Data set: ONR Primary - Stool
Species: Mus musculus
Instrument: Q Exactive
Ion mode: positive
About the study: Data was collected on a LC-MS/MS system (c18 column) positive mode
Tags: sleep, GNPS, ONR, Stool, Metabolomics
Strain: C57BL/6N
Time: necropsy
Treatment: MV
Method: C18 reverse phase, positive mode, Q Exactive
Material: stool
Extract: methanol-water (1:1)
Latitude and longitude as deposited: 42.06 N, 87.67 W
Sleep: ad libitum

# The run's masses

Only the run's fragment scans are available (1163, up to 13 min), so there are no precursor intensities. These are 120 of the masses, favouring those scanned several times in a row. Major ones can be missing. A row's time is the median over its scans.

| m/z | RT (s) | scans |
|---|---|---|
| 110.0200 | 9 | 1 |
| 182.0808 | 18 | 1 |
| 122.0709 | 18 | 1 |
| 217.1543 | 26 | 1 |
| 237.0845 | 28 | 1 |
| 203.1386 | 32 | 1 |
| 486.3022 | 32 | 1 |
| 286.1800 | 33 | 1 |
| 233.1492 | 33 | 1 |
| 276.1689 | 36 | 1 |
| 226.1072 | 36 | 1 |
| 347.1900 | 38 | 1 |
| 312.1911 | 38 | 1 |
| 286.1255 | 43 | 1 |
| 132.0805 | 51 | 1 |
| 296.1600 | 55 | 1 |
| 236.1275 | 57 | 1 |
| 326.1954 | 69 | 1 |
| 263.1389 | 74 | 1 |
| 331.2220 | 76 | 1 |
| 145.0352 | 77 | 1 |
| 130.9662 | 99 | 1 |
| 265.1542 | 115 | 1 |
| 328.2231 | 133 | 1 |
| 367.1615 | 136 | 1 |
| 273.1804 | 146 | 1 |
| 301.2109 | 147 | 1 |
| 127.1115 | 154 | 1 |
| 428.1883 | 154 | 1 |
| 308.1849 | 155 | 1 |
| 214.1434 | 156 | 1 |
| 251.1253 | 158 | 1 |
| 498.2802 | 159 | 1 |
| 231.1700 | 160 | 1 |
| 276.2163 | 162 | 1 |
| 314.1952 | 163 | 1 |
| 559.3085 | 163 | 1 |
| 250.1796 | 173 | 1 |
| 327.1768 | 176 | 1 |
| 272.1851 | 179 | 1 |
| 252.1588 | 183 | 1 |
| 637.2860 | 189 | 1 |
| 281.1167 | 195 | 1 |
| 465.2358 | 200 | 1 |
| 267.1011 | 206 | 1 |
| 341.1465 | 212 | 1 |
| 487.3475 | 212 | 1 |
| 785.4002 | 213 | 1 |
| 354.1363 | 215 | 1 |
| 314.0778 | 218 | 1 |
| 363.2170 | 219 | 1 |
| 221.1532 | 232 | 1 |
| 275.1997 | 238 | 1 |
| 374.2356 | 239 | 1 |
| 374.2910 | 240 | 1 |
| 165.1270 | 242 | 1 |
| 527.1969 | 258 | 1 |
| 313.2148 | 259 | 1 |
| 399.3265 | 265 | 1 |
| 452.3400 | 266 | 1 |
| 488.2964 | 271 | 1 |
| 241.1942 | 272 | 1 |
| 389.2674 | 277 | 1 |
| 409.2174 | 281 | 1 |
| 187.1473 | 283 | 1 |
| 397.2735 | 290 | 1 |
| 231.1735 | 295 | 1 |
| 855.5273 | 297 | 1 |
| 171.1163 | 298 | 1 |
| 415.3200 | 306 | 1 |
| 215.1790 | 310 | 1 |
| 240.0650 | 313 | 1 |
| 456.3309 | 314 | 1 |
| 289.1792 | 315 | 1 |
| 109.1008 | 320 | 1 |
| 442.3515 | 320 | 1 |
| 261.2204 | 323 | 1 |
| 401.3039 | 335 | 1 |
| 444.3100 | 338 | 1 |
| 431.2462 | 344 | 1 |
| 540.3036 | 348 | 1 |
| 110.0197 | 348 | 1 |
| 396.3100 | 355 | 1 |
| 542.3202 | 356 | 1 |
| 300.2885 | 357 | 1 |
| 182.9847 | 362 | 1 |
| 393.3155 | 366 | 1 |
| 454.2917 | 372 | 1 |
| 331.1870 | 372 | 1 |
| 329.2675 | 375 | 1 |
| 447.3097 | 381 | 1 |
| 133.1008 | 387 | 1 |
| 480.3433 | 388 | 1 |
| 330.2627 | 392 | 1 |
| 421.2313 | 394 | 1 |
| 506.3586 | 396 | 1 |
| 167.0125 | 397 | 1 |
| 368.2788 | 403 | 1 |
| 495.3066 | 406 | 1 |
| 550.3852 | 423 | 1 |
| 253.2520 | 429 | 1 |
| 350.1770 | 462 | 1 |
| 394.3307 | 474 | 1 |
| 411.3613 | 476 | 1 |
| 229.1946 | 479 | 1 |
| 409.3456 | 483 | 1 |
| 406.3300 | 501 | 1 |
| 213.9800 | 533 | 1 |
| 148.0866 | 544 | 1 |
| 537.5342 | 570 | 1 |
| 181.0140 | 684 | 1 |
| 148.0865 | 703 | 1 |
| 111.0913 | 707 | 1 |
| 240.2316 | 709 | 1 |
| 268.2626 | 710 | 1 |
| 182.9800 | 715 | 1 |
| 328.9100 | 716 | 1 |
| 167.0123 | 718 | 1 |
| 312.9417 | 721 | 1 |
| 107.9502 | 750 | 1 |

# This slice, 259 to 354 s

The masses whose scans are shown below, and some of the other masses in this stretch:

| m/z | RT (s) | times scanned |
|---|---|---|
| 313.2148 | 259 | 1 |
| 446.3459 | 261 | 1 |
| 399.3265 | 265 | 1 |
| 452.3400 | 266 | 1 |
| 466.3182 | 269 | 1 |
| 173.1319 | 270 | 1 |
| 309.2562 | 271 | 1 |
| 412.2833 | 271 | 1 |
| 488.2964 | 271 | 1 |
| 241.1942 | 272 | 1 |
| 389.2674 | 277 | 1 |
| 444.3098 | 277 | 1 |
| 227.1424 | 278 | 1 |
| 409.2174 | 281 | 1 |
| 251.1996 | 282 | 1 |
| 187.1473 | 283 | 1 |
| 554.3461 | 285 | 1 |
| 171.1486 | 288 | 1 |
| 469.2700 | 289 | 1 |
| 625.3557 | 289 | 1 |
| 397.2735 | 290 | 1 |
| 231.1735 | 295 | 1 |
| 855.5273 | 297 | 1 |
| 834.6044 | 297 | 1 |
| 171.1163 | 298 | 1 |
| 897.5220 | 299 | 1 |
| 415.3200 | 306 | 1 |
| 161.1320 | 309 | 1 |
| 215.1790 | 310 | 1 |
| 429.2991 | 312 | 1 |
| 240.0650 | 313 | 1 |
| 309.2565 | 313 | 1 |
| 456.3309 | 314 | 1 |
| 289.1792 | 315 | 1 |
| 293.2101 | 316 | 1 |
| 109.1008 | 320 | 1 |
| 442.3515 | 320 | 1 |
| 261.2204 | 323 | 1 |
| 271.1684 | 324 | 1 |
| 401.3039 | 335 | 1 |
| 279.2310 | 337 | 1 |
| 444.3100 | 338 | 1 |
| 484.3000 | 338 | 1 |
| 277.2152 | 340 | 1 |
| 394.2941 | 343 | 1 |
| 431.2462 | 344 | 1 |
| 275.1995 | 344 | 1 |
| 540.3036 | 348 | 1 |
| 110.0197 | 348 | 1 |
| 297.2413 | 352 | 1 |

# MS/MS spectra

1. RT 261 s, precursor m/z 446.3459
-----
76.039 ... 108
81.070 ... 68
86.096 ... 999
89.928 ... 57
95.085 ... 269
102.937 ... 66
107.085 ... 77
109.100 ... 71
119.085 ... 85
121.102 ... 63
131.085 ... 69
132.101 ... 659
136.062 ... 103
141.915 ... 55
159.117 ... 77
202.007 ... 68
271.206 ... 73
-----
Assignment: C24H48NO6+; most likely C24H47NO6 as [M+H]+. No structure assigned.
Annotated peaks: 159.117 C12H15+; 132.101 C6H14NO2+; 131.085 C10H11+; 119.085 C9H11+; 109.100 C8H13+; 107.085 C8H11+; 95.085 C7H11+; 86.096 C5H12N+; 81.070 C6H9+; 76.039 C2H6NO2+
Chance of each structure for C24H47NO6 [M+H]+: 0.11 CC(C)CC(NC(=O)CCCCCCCC(O)C(O)CCCCCCCCO)C(=O)O (in silico); 0.08 CCC(C)C(NC(=O)CCCCCCCC(O)C(O)CCCCCCCCO)C(=O)O (in silico); 0.81 not listed

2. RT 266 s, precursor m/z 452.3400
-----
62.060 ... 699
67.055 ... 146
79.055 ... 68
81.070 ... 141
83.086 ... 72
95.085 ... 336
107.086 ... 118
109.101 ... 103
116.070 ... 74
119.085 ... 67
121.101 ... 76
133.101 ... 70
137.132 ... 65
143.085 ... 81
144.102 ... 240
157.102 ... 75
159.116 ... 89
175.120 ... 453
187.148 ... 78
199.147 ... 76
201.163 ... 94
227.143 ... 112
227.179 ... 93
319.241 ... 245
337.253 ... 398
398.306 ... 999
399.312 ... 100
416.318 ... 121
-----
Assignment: Small ions: 159.116 C12H15+, 144.102 C7H14NO2+, 143.085 C11H11+, 137.132 C10H17+, 133.101 C10H13+, 121.101 C9H13+, 119.085 C9H11+, 116.070 C5H10NO2+, 109.101 C8H13+, 107.086 C8H11+, 95.085 C7H11+, 83.086 C6H11+, 81.070 C6H9+, 79.055 C6H7+, 67.055 C5H7+, 62.060 C2H8NO+. Formula candidates: C23H50NO5S+, score 0.13.

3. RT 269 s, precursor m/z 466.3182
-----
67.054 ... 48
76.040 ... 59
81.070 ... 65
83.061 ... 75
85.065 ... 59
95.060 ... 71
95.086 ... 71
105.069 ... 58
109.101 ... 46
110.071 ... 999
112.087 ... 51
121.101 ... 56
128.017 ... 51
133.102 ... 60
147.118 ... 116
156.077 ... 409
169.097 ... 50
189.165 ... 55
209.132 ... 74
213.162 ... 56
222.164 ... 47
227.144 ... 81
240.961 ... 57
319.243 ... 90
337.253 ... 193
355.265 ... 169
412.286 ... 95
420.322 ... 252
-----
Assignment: Small ions: 156.077 C6H10N3O2+, 133.102 C10H13+, 121.101 C9H13+, 110.071 C5H8N3+, 105.069 C8H9+, 95.086 C7H11+, 95.060 C5H7N2+, 85.065 C5H9O+, 83.061 C4H7N2+, 81.070 C6H9+, 76.040 C2H6NO2+.

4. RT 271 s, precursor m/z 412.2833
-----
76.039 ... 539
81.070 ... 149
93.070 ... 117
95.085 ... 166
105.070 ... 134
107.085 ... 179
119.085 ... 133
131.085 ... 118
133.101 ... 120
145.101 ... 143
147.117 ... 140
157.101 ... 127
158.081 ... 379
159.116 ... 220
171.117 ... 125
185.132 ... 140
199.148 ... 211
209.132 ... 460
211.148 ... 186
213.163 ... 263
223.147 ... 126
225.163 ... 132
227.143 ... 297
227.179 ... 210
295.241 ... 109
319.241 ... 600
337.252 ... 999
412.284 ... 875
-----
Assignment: Ion formula C26H38NO3+; adduct and structure open. Class: Steroids and steroid derivatives.
Annotated peaks: 412.284 C26H38NO3+ (precursor); 337.252 C24H33O+ (C2H5NO2 lost); 319.241 C24H31+ (C2H7NO3 lost); 295.241 C22H31+; 227.179 C17H23+; 227.143 C16H19O+; 225.163 C17H21+; 223.147 C17H19+; 213.163 C16H21+; 211.148 C16H19+; 209.132 C16H17+; 199.148 C15H19+; 185.132 C14H17+; 171.117 C13H15+; 159.116 C12H15+; 158.081 C7H12NO3+; 157.101 C12H13+; 147.117 C11H15+; 145.101 C11H13+; 133.101 C10H13+; 131.085 C10H11+; 119.085 C9H11+; 107.085 C8H11+; 105.070 C8H9+; 95.085 C7H11+; 93.070 C7H9+; 81.070 C6H9+; 76.039 C2H6NO2+

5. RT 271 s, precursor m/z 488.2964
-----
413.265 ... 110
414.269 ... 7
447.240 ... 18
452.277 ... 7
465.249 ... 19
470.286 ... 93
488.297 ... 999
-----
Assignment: [M+Na]+ of C26H43NO6; probably glycocholic acid, CC(CCC(=O)NCC(=O)O)C1CCC2C3C(O)CC4CC(O)CCC4(C)C3CC(O)C12C or a near isomer.
Annotated peaks: 488.297 C26H43NNaO6+ (precursor); 470.286 C26H41NNaO5+ (H2O lost); 413.265 C24H38NaO4+ (C2H5NO2 lost)
Chance of each structure for C26H43NO6 [M+Na]+: 0.38 glycocholic acid, CC(CCC(=O)NCC(=O)O)C1CCC2C3C(O)CC4CC(O)CCC4(C)C3CC(O)C12C; 0.11 CC(CCC(=O)NCC(=O)O)C1CCC2C3CC(O)C4CC(O)CCC4(C)C3CC(O)C12C; 0.05 CC(CCC(=O)NCC(=O)O)C1CCC2C3(O)CCC4CC(O)CCC4(C)C3CC(O)C12C; 0.46 not listed

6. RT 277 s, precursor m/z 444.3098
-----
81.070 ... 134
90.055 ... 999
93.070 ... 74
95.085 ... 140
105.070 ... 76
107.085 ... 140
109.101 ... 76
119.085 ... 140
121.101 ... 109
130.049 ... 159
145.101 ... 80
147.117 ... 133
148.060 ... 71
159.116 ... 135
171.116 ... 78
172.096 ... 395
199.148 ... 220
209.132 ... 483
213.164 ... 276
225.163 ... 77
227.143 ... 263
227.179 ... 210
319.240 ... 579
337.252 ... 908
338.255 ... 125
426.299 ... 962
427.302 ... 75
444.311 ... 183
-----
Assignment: Neutral formula C27H45NO6 ([M+H-2H2O]+); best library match Ala-CA, SMILES CC(NC(=O)CCC(C)C1CCC2C3C(O)CC4CC(O)CCC4(C)C3CC(O)C12C)C(=O)O. Alternative with the same formula: Ala-aMCA (CC(NC(=O)CCC(C)C1CCC2C3C(O)C(O)C4CC(O)CCC4(C)C3CCC12C)C(=O)O).
Annotated peaks: 444.311 C27H42NO4+ (precursor); 426.299 C27H40NO3+ (H2O lost); 337.252 C24H33O+; 319.240 C24H31+; 227.179 C17H23+; 227.143 C16H19O+; 225.163 C17H21+; 213.164 C16H21+; 209.132 C16H17+; 199.148 C15H19+; 172.096 C8H14NO3+; 171.116 C13H15+; 159.116 C12H15+; 147.117 C11H15+; 145.101 C11H13+; 121.101 C9H13+; 119.085 C9H11+; 109.101 C8H13+; 107.085 C8H11+; 105.070 C8H9+; 95.085 C7H11+; 93.070 C7H9+; 90.055 C3H8NO2+

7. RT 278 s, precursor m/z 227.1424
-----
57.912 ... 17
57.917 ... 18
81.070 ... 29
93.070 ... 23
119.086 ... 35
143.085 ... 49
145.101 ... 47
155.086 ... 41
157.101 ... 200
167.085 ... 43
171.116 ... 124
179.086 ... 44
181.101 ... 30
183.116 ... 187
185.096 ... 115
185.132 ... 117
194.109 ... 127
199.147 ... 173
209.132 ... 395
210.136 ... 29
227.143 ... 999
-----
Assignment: Ion formula C16H19O+; adduct and structure open.
Annotated peaks: 227.143 C16H19O+ (precursor); 209.132 C16H17+ (H2O lost); 199.147 C15H19+ (CO lost); 194.109 C15H14+•; 185.132 C14H17+ (C2H2O lost); 185.096 C13H13O+ (C3H6 lost); 183.116 C14H15+ (C2H4O lost); 181.101 C14H13+ (C2H6O lost); 179.086 C14H11+; 171.116 C13H15+ (C3H4O lost); 167.085 C13H11+ (C3H8O lost); 157.101 C12H13+ (C4H6O lost); 155.086 C12H11+ (C4H8O lost); 145.101 C11H13+ (C5H6O lost); 143.085 C11H11+ (C5H8O lost); 119.086 C9H11+; 93.070 C7H9+; 81.070 C6H9+

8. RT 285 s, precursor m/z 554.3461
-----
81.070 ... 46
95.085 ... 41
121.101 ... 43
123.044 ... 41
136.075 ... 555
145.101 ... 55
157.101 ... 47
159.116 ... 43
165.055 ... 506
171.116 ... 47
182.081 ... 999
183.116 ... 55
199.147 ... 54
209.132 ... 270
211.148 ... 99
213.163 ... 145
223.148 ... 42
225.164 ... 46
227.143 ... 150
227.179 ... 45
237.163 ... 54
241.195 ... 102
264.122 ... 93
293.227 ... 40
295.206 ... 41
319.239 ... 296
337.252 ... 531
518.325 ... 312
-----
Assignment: Neutral formula C33H49NO7 ([M+H-H2O]+); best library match Tyr-CA, SMILES CC(CCC(=O)NC(Cc1ccc(O)cc1)C(=O)O)C1CCC2C3C(O)CC4CC(O)CCC4(C)C3CC(O)C12C.
Annotated peaks: 518.325 C33H44NO4+ (2 H2O lost); 337.252 C24H33O+; 295.206 C21H27O+; 293.227 C22H29+; 264.122 C14H18NO4+; 241.195 C18H25+; 237.163 C18H21+; 227.179 C17H23+; 227.143 C16H19O+; 225.164 C17H21+; 223.148 C17H19+; 213.163 C16H21+; 211.148 C16H19+; 209.132 C16H17+; 199.147 C15H19+; 182.081 C9H12NO3+; 165.055 C9H9O3+; 159.116 C12H15+; 157.101 C12H13+; 145.101 C11H13+; 136.075 C8H10NO+ tyrosine immonium; 121.101 C9H13+; 95.085 C7H11+; 81.070 C6H9+

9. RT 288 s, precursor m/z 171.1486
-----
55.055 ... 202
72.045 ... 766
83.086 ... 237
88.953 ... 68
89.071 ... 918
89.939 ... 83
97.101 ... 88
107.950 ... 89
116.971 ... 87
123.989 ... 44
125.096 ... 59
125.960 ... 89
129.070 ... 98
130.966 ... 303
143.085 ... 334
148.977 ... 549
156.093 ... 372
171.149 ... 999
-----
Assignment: C9H19N2O+; most likely C9H18N2O as [M+H]+. No structure assigned.
Annotated peaks: 171.149 C9H19N2O+ (precursor); 125.096 C8H13O+ (CH6N2 lost); 97.101 C7H13+ (C2H6N2O lost); 89.071 C3H9N2O+ (C6H10 lost); 83.086 C6H11+ (C3H8N2O lost); 72.045 C3H6NO+ (C6H13N lost); 55.055 C4H7+
Chance of each structure for C9H18N2O [M+H]+: 0.27 3-Cyclohexyl-1,1-dimethylurea, CN(C)C(=O)NC1CCCCC1; 0.73 not listed

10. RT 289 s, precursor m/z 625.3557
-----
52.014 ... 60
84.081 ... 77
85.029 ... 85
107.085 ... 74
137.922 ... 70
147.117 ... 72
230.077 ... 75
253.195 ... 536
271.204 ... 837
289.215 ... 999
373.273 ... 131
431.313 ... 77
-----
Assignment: C33H53O11+; most likely C33H52O11 as [M+H]+. No structure assigned. Class: Steroids and steroid derivatives.
Annotated peaks: 373.273 C24H37O3+; 289.215 C19H29O2+; 271.204 C19H27O+; 253.195 C19H25+; 147.117 C11H15+; 107.085 C8H11+; 85.029 C4H5O2+

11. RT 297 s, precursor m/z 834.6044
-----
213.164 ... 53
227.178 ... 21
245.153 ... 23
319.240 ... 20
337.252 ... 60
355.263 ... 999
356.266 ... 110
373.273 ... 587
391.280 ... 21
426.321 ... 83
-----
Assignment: Ion formula C48H84NO10+; adduct and structure open.
Annotated peaks: 426.321 C24H44NO5+; 373.273 C24H37O3+; 355.263 C24H35O2+; 337.252 C24H33O+; 213.164 C16H21+

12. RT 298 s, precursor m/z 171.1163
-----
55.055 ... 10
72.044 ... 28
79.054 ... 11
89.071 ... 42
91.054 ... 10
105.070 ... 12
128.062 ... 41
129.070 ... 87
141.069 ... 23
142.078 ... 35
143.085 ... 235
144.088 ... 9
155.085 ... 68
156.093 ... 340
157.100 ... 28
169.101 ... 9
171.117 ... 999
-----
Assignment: Ion formula C13H15+; adduct and structure open.
Annotated peaks: 171.117 C13H15+ (precursor); 156.093 C12H12+•; 155.085 C12H11+ (CH4 lost); 143.085 C11H11+ (C2H4 lost); 142.078 C11H10+•; 141.069 C11H9+ (C2H6 lost); 129.070 C10H9+ (C3H6 lost); 128.062 C10H8+•

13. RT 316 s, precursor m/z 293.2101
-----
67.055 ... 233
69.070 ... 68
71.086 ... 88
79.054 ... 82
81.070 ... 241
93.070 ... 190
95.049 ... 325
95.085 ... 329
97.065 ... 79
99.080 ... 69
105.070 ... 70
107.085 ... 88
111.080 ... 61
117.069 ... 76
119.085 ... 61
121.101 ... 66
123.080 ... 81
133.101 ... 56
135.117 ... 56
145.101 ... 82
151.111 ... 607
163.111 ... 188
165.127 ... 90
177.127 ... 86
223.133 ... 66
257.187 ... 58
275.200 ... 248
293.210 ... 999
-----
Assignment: Ion formula C18H29O3+; adduct and structure open.
Annotated peaks: 293.210 C18H29O3+ (precursor); 275.200 C18H27O2+ (H2O lost); 223.133 C13H19O3+ (C5H10 lost); 177.127 C12H17O+; 165.127 C11H17O+; 163.111 C11H15O+; 151.111 C10H15O+; 145.101 C11H13+; 135.117 C10H15+; 133.101 C10H13+; 123.080 C8H11O+; 121.101 C9H13+; 119.085 C9H11+; 117.069 C9H9+; 111.080 C7H11O+; 107.085 C8H11+; 105.070 C8H9+; 99.080 C6H11O+; 97.065 C6H9O+; 95.085 C7H11+; 95.049 C6H7O+; 93.070 C7H9+; 81.070 C6H9+; 79.054 C6H7+; 71.086 C5H11+; 69.070 C5H9+; 67.055 C5H7+

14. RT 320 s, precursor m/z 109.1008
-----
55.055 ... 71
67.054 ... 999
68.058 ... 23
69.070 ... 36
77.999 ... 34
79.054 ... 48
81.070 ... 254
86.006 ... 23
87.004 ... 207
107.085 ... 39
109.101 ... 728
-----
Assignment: Ion formula C8H13+; adduct and structure open.
Annotated peaks: 109.101 C8H13+ (precursor); 81.070 C6H9+ (C2H4 lost); 79.054 C6H7+ (C2H6 lost); 67.054 C5H7+ (C3H6 lost); 55.055 C4H7+ (C4H6 lost)

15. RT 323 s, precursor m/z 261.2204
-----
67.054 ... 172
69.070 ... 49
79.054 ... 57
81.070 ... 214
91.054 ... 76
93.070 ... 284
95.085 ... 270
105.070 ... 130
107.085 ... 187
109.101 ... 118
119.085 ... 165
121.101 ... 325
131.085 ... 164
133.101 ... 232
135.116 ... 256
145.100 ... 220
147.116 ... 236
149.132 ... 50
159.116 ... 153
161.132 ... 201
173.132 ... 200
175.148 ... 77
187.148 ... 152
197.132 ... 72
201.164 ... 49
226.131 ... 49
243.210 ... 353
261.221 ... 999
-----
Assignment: Ion formula C18H29O+; adduct and structure open.
Annotated peaks: 261.221 C18H29O+ (precursor); 243.210 C18H27+ (H2O lost); 201.164 C15H21+ (C3H8O lost); 187.148 C14H19+ (C4H10O lost); 175.148 C13H19+ (C5H10O lost); 173.132 C13H17+ (C5H12O lost); 161.132 C12H17+; 159.116 C12H15+; 149.132 C11H17+; 147.116 C11H15+; 145.100 C11H13+; 135.116 C10H15+; 133.101 C10H13+; 131.085 C10H11+; 121.101 C9H13+; 119.085 C9H11+; 109.101 C8H13+; 107.085 C8H11+; 105.070 C8H9+; 95.085 C7H11+; 93.070 C7H9+; 91.054 C7H7+; 81.070 C6H9+; 79.054 C6H7+; 69.070 C5H9+; 67.054 C5H7+

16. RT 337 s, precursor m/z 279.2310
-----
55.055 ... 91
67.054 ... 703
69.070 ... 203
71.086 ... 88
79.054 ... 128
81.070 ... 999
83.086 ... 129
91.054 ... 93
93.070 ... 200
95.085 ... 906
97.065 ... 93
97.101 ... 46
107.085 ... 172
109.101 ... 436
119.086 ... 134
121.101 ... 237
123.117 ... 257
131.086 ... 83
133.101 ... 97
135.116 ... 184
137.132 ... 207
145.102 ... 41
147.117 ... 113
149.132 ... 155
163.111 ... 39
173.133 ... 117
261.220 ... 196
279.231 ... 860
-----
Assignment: Ion formula C18H31O2+; adduct and structure open. Class: Fatty Acyls.
Annotated peaks: 279.231 C18H31O2+ (precursor); 261.220 C18H29O+ (H2O lost); 149.132 C11H17+; 147.117 C11H15+; 145.102 C11H13+; 137.132 C10H17+; 135.116 C10H15+; 133.101 C10H13+; 131.086 C10H11+; 123.117 C9H15+; 121.101 C9H13+; 119.086 C9H11+; 109.101 C8H13+; 107.085 C8H11+; 97.101 C7H13+; 97.065 C6H9O+; 95.085 C7H11+; 93.070 C7H9+; 91.054 C7H7+; 83.086 C6H11+; 81.070 C6H9+; 79.054 C6H7+; 71.086 C5H11+; 69.070 C5H9+; 67.054 C5H7+; 55.055 C4H7+

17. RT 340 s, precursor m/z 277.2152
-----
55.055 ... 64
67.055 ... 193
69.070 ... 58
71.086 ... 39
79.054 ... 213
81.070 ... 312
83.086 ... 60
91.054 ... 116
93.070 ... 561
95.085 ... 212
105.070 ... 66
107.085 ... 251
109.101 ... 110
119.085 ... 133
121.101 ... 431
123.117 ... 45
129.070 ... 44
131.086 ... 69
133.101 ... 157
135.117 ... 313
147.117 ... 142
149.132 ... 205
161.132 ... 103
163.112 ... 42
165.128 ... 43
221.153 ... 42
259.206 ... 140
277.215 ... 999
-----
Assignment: Ion formula C18H29O2+; adduct and structure open.
Annotated peaks: 277.215 C18H29O2+ (precursor); 259.206 C18H27O+ (H2O lost); 221.153 C14H21O2+ (C4H8 lost); 165.128 C11H17O+; 163.112 C11H15O+; 161.132 C12H17+; 149.132 C11H17+; 147.117 C11H15+; 135.117 C10H15+; 133.101 C10H13+; 131.086 C10H11+; 129.070 C10H9+; 123.117 C9H15+; 121.101 C9H13+; 119.085 C9H11+; 109.101 C8H13+; 107.085 C8H11+; 105.070 C8H9+; 95.085 C7H11+; 93.070 C7H9+; 91.054 C7H7+; 83.086 C6H11+; 81.070 C6H9+; 79.054 C6H7+; 71.086 C5H11+; 69.070 C5H9+; 67.055 C5H7+; 55.055 C4H7+

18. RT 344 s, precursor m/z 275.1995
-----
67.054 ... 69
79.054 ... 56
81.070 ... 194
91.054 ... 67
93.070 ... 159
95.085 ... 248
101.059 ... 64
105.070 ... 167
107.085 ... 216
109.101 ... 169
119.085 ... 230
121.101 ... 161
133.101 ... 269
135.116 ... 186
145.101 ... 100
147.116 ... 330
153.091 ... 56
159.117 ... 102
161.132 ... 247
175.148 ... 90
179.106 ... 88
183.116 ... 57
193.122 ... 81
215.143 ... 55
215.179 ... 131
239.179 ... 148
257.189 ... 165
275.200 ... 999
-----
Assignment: Ion formula C18H27O2+; adduct and structure open. Class: Fatty Acyls.
Annotated peaks: 275.200 C18H27O2+ (precursor); 257.189 C18H25O+ (H2O lost); 239.179 C18H23+ (2 H2O lost); 215.179 C16H23+ (C2H4O2 lost); 215.143 C15H19O+ (C3H8O lost); 193.122 C12H17O2+ (C6H10 lost); 179.106 C11H15O2+ (C7H12 lost); 175.148 C13H19+; 161.132 C12H17+; 159.117 C12H15+; 153.091 C9H13O2+; 147.116 C11H15+; 145.101 C11H13+; 135.116 C10H15+; 133.101 C10H13+; 121.101 C9H13+; 119.085 C9H11+; 109.101 C8H13+; 107.085 C8H11+; 105.070 C8H9+; 101.059 C5H9O2+; 95.085 C7H11+; 93.070 C7H9+; 91.054 C7H7+; 81.070 C6H9+; 79.054 C6H7+; 67.054 C5H7+

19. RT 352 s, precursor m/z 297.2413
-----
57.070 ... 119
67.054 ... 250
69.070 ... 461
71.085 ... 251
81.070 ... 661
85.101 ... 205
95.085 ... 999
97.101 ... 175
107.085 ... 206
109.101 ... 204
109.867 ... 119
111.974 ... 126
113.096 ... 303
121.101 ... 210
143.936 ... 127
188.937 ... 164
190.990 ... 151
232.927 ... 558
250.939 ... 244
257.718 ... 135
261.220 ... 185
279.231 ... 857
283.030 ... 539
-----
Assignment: Ion formula C18H33O3+; adduct and structure open.
Annotated peaks: 279.231 C18H31O2+ (H2O lost); 261.220 C18H29O+ (2 H2O lost); 121.101 C9H13+; 113.096 C7H13O+; 109.101 C8H13+; 107.085 C8H11+; 97.101 C7H13+; 95.085 C7H11+; 85.101 C6H13+; 81.070 C6H9+; 71.085 C5H11+; 69.070 C5H9+; 67.054 C5H7+; 57.070 C4H9+

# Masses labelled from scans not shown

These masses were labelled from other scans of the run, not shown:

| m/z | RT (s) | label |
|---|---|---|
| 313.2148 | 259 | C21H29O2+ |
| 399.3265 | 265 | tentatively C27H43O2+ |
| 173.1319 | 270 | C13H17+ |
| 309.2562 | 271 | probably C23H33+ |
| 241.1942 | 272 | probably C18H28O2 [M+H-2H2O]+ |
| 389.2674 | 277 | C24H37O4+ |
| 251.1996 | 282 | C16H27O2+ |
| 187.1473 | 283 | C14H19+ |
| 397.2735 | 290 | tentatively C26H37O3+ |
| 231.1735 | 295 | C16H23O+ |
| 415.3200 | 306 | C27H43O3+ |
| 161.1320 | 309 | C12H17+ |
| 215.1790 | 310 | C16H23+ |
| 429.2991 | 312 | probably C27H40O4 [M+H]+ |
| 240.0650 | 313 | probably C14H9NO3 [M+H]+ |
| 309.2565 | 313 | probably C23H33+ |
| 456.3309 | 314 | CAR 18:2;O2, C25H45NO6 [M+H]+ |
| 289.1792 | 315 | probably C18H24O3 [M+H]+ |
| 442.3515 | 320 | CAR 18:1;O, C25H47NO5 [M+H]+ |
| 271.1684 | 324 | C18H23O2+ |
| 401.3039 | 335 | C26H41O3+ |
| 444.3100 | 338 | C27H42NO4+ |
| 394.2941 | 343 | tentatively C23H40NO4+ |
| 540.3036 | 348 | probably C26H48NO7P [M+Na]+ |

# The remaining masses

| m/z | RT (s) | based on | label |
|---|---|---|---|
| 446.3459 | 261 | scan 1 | probably C24H47NO6 [M+H]+ |
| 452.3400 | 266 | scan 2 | unknown |
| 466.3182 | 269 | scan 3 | unknown |
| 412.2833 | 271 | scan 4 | C26H38NO3+ |
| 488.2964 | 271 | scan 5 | likely glycocholic acid or an isomer, C26H43NO6 [M+Na]+ |
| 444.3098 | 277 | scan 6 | putatively Ala-CA or an isomer, C27H45NO6 [M+H-2H2O]+ |
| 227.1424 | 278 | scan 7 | C16H19O+ |
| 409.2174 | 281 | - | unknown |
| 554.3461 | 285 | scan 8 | putatively Tyr-CA, C33H49NO7 [M+H-H2O]+ |
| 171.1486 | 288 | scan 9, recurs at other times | probably C9H18N2O [M+H]+ (perhaps background, or a peak's tail) |
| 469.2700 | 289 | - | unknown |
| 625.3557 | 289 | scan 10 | probably C33H52O11 [M+H]+ |
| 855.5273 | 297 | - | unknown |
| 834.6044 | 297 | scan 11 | C48H84NO10+ |
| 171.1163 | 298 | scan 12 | C13H15+ |
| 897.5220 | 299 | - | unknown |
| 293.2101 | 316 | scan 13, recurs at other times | C18H29O3+ (perhaps background, or a peak's tail) |
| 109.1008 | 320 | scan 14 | C8H13+ |
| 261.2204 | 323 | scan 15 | C18H29O+ |
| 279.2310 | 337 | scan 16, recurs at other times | C18H31O2+ (perhaps background, or a peak's tail) |
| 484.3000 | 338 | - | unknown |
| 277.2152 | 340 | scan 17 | C18H29O2+ |
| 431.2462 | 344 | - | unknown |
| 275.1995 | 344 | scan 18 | C18H27O2+ |
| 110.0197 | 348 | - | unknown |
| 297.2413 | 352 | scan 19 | C18H33O3+ |